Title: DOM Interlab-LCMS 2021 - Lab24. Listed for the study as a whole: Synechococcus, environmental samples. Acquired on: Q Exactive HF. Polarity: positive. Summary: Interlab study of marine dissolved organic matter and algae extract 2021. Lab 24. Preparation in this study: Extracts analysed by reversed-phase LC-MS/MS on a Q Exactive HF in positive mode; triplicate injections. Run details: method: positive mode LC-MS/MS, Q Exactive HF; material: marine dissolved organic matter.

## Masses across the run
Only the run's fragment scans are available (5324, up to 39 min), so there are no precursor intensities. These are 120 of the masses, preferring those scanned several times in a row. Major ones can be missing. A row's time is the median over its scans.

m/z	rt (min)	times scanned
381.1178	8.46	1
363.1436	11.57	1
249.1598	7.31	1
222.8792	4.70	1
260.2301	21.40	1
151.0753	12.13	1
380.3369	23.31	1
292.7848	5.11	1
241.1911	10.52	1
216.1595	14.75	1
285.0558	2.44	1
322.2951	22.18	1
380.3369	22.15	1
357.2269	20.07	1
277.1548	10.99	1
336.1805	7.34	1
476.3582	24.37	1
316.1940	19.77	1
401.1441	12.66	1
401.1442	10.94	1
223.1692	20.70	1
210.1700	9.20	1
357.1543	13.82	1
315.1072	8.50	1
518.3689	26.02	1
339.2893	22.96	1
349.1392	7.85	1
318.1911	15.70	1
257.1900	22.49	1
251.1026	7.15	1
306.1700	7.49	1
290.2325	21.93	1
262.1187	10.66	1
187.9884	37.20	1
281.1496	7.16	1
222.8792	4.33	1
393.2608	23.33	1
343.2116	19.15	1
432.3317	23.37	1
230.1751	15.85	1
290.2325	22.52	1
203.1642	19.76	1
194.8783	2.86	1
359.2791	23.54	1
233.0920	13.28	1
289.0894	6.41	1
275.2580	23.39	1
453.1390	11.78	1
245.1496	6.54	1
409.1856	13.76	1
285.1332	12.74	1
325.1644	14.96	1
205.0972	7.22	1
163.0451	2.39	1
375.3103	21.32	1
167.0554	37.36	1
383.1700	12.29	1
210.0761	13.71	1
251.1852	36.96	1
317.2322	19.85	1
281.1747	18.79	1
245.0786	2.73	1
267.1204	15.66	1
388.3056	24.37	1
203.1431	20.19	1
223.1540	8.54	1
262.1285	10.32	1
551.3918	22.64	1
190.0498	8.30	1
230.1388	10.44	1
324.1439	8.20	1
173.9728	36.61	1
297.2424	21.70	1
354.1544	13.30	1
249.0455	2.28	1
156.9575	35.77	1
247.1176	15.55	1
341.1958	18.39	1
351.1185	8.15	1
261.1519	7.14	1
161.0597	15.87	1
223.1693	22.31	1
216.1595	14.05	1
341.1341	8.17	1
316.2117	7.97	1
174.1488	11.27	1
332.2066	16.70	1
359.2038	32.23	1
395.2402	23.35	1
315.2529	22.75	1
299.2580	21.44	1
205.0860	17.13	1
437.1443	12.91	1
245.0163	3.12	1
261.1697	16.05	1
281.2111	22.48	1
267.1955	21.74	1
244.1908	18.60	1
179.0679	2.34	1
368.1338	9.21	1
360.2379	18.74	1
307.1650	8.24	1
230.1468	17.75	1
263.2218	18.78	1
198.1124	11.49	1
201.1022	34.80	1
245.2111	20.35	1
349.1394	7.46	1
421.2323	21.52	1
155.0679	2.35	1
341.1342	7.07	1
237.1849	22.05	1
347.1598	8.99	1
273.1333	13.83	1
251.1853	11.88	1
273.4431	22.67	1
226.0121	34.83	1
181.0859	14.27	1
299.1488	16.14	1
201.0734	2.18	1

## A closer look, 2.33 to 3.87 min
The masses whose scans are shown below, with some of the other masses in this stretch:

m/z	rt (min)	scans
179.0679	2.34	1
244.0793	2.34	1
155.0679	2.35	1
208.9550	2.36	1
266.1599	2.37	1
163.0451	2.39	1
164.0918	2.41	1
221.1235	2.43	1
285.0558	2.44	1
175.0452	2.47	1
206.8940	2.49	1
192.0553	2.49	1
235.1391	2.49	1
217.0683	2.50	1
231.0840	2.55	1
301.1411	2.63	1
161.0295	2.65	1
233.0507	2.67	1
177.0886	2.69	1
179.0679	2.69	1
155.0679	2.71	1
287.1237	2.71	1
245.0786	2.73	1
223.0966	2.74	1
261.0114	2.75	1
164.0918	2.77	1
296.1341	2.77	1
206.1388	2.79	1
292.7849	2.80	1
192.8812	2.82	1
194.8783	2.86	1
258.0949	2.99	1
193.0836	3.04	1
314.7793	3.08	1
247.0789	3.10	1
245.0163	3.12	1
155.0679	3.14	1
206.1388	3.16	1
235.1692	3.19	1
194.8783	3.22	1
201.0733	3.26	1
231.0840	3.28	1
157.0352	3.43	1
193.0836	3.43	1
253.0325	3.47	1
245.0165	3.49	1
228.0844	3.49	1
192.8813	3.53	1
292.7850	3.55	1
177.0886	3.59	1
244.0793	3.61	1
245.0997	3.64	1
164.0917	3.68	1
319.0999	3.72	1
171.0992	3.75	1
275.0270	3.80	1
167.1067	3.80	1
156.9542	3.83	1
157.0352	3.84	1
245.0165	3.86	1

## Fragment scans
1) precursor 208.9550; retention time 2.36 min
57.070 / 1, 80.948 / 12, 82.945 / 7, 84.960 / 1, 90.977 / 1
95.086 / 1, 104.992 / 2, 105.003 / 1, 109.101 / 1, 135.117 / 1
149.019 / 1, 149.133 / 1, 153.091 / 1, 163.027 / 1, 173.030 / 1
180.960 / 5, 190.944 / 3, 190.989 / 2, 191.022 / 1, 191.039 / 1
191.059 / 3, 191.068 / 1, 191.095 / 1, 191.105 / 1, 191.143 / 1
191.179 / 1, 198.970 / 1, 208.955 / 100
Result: Neutral losses: H2O to 190.944, CO to 180.960. Formula: undetermined. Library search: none.

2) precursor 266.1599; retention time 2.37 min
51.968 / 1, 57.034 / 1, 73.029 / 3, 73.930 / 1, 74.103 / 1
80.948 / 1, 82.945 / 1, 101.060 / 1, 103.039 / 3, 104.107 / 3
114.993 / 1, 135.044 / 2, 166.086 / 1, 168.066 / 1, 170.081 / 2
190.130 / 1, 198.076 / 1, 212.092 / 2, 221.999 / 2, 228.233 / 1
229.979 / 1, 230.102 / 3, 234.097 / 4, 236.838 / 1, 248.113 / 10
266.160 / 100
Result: Neutral losses: C6H10O5 to 104.107. Low-mass fragments fit 104.107 C5H14NO+, 103.039 C4H7O3+, 101.060 C5H9O2+, 73.029 C3H5O2+, 57.034 C3H5O+. Formula: undetermined. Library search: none.

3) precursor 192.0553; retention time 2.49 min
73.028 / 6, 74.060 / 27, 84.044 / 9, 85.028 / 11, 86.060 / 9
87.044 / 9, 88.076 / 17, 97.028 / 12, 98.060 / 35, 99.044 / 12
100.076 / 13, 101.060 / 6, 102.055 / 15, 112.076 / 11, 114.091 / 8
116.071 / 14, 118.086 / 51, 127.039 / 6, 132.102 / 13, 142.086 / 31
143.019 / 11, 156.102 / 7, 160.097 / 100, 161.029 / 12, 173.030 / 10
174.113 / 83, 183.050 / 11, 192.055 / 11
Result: Low-mass fragments fit 118.086 C5H12NO2+, 102.055 C4H8NO2+, 98.060 C5H8NO+, 88.076 C4H10NO+, 74.060 C3H8NO+. Formula: undetermined. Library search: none.

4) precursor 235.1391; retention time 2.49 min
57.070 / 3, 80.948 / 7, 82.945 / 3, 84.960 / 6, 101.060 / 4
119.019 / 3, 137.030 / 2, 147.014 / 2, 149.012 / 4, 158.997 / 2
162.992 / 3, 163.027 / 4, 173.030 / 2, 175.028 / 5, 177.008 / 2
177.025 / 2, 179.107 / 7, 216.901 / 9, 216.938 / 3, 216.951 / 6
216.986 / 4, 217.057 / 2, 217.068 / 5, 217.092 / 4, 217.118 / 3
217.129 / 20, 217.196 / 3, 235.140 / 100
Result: Neutral losses: H2O to 217.129. Formula: undetermined. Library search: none.

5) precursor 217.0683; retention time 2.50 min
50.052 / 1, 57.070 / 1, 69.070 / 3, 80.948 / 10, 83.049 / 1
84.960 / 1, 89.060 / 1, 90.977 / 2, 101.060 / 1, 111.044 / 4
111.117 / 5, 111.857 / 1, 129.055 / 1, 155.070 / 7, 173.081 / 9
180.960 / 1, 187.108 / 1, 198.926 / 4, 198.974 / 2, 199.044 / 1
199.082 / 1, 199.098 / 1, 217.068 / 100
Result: Ion formula probably C7H14NaO6+. This ion alone may not settle the call.

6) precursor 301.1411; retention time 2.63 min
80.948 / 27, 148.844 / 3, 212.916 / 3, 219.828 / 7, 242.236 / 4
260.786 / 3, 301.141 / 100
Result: The ion is C16H22NaO4+. This ion alone may not settle the call.

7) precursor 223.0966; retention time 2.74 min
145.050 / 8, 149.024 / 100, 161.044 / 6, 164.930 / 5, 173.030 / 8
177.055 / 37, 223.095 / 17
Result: Neutral losses: C2H6O to 177.055. [M+H]+ of C12H14O4; best candidate, uncertain: Diethyl phthalate, CCOC(=O)c1ccccc1C(=O)OCC. (p = 0.57).
Structure candidates for C12H14O4 [M+H]+, most likely first: 0.57 Diethyl phthalate, CCOC(=O)c1ccccc1C(=O)OCC; 0.43 something else

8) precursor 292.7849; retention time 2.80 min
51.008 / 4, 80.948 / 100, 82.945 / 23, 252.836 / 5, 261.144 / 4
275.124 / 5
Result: Reads as inorganic or metal-containing ion. (p = 0.80)

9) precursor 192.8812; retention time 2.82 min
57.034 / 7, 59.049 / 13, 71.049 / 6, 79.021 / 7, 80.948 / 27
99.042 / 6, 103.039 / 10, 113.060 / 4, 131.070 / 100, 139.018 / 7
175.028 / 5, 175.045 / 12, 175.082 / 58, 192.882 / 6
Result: Formula: undetermined. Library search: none.

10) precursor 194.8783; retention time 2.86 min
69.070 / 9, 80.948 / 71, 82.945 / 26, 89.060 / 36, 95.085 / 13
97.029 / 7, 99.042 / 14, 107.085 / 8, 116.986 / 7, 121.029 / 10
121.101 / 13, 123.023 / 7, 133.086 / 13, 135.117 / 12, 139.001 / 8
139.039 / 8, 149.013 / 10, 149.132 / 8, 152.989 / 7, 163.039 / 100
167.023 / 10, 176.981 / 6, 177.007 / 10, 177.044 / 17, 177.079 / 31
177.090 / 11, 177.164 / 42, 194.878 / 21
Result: Formula: undetermined. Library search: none.

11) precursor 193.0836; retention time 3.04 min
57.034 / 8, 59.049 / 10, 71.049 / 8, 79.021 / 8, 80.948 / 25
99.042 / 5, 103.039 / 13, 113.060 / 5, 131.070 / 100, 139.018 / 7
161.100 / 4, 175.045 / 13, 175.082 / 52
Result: Low-mass fragments fit 131.070 C6H11O3+, 103.039 C4H7O3+, 71.049 C4H7O+, 59.049 C3H7O+, 57.034 C3H5O+. Formula: undetermined. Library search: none.

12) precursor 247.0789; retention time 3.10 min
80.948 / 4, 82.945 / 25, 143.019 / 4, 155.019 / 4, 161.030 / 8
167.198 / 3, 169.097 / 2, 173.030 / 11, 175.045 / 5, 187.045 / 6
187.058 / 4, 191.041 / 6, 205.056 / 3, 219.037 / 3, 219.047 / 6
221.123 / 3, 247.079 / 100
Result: Neutral losses: C2H4 to 219.047, C2H4O2 to 187.058. Formula: undetermined. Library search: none.

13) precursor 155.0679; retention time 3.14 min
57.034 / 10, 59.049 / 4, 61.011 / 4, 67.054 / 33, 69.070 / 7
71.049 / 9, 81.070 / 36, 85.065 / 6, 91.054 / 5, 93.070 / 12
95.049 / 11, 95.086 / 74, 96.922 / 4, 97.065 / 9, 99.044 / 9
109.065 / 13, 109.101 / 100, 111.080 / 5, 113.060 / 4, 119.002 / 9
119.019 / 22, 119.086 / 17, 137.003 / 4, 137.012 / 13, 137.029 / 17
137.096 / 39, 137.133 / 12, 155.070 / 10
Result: Fragment formulas: 95.049 C6H7O+, 81.070 C6H9+, 67.054 C5H7+, 57.034 C3H5O+. Ion formula probably C6H12NaO3+. Much of the strong signal is not assigned to this ion.

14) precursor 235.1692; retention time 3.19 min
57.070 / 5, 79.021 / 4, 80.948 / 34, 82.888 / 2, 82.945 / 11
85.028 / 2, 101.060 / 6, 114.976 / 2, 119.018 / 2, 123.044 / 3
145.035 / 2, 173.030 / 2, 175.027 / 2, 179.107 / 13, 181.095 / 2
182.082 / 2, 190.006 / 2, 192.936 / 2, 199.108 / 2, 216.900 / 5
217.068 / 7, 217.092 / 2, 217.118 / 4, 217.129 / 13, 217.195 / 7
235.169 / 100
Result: Neutral losses: C4H8 to 179.107. Likely formula C15H22O2 ([M+H]+, ion C15H23O2+).

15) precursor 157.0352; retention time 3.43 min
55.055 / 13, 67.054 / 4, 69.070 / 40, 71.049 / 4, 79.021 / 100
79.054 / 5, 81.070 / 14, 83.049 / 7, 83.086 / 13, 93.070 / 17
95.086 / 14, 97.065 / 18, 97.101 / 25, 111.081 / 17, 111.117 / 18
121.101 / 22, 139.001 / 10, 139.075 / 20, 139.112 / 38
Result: Peaks explained: 79.021 C2H7OS+, 71.049 C4H7O+, 55.055 C4H7+. Ion formula probably C4H13O2S2+. Much of the strong signal is not assigned to this ion.

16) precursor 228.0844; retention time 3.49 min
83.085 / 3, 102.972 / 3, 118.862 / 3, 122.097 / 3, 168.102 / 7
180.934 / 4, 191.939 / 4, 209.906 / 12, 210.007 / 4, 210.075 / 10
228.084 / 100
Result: Neutral losses: H2O to 210.075. Formula: undetermined. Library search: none.

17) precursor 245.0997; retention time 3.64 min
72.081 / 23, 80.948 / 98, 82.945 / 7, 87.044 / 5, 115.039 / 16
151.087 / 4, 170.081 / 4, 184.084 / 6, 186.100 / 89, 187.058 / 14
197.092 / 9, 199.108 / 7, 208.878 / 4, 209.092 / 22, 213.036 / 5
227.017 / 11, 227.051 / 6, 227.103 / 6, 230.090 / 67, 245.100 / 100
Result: Low-mass fragments fit 72.081 C4H10N+. Formula: undetermined. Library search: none.

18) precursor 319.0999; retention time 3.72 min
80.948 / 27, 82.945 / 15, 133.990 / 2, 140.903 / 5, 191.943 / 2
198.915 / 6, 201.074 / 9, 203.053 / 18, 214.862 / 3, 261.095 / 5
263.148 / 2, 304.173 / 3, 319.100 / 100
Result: Assigned product ions: 261.095 C9H18NaO7+, 203.053 C6H12NaO6+, 201.074 C7H14NaO5+. Likely formula C11H20O9 ([M+Na]+, ion C11H20NaO9+).

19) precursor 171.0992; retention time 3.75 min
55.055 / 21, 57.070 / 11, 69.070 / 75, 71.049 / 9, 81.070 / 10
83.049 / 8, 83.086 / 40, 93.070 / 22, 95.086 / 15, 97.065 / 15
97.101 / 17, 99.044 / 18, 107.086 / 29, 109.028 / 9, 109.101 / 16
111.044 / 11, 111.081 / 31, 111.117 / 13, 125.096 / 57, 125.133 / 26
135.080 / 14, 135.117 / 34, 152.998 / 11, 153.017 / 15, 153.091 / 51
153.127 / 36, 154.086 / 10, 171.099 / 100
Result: Low-mass fragments fit 111.044 C6H7O2+, 99.044 C5H7O2+, 97.065 C6H9O+, 57.070 C4H9+. Formula: undetermined. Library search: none.

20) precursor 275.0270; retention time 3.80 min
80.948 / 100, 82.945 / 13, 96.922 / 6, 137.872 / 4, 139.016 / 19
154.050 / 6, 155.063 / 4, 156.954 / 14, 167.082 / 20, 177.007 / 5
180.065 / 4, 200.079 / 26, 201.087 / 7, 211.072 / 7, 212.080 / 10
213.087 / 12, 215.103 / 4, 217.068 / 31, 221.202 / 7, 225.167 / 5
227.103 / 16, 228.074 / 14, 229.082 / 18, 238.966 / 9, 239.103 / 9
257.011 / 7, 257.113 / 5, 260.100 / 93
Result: Formula: undetermined. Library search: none.

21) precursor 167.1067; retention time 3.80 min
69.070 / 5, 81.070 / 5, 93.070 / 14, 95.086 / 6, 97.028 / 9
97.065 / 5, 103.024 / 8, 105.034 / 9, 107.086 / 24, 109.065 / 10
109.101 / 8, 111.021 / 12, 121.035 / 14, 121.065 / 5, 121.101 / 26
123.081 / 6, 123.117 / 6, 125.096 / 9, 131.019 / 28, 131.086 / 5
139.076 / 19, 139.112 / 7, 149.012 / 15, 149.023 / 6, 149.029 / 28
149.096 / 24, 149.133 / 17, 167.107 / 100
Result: Neutral losses: H2O to 149.096, C2H4 to 139.076, CH2O2 to 121.101, C2H4O2 to 107.086. Likely formula C10H14O2 ([M+H]+, ion C10H15O2+). (p = 0.78)

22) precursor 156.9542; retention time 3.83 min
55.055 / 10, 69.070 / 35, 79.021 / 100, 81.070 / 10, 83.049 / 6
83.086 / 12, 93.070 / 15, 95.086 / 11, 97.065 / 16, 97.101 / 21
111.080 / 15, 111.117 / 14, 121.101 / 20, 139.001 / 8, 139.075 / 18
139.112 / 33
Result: Formula: undetermined. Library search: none.

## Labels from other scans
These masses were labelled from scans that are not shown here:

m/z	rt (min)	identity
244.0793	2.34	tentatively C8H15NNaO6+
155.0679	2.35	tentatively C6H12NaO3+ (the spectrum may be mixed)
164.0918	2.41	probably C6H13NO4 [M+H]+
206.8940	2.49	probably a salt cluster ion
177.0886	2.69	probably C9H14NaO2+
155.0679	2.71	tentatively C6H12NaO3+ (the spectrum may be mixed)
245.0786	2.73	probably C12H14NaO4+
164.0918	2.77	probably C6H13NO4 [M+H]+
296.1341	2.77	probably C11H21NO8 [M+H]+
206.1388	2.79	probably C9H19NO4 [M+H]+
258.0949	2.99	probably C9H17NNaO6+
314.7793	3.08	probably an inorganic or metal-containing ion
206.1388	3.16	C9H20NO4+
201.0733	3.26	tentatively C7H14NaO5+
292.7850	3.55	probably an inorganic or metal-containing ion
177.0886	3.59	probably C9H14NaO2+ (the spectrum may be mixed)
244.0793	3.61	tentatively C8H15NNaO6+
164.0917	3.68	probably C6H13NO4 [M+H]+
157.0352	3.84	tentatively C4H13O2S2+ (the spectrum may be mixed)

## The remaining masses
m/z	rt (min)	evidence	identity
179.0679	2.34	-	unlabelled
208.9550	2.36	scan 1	unlabelled
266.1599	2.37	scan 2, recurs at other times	unlabelled (perhaps background, or a peak's tail)
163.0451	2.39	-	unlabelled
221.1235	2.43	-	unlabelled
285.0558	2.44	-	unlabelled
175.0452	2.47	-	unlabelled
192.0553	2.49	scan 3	unlabelled
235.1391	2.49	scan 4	unlabelled
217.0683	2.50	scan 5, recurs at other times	tentatively C7H14NaO6+ (perhaps background, or a peak's tail)
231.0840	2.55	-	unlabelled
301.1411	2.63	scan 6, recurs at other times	probably C16H22NaO4+ (perhaps background, or a peak's tail)
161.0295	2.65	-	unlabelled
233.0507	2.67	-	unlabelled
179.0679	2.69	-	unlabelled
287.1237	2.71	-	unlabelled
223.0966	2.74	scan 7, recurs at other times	tentatively Diethyl phthalate, C12H14O4 [M+H]+, usually a lab contaminant (perhaps background, or a peak's tail)
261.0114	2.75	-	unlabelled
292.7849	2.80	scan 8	probably an inorganic or metal-containing ion
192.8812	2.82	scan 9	unlabelled
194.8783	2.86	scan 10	unlabelled
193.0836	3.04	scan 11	unlabelled
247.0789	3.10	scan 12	unlabelled
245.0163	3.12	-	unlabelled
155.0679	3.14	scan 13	tentatively C6H12NaO3+ (the spectrum may be mixed)
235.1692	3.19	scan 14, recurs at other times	probably C15H22O2 [M+H]+ (perhaps background, or a peak's tail)
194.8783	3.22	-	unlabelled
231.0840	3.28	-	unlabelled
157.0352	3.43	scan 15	tentatively C4H13O2S2+ (the spectrum may be mixed)
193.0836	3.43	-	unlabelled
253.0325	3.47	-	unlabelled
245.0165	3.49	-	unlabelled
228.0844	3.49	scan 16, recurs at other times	unlabelled (perhaps background, or a peak's tail)
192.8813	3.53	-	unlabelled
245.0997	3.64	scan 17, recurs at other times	unlabelled (perhaps background, or a peak's tail)
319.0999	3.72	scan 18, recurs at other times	probably C11H20O9 [M+Na]+ (perhaps background, or a peak's tail)
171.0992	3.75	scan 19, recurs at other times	unlabelled (perhaps background, or a peak's tail)
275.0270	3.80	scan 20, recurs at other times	unlabelled (perhaps background, or a peak's tail)
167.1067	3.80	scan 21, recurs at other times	probably C10H14O2 [M+H]+ (perhaps background, or a peak's tail)
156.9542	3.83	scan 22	unlabelled
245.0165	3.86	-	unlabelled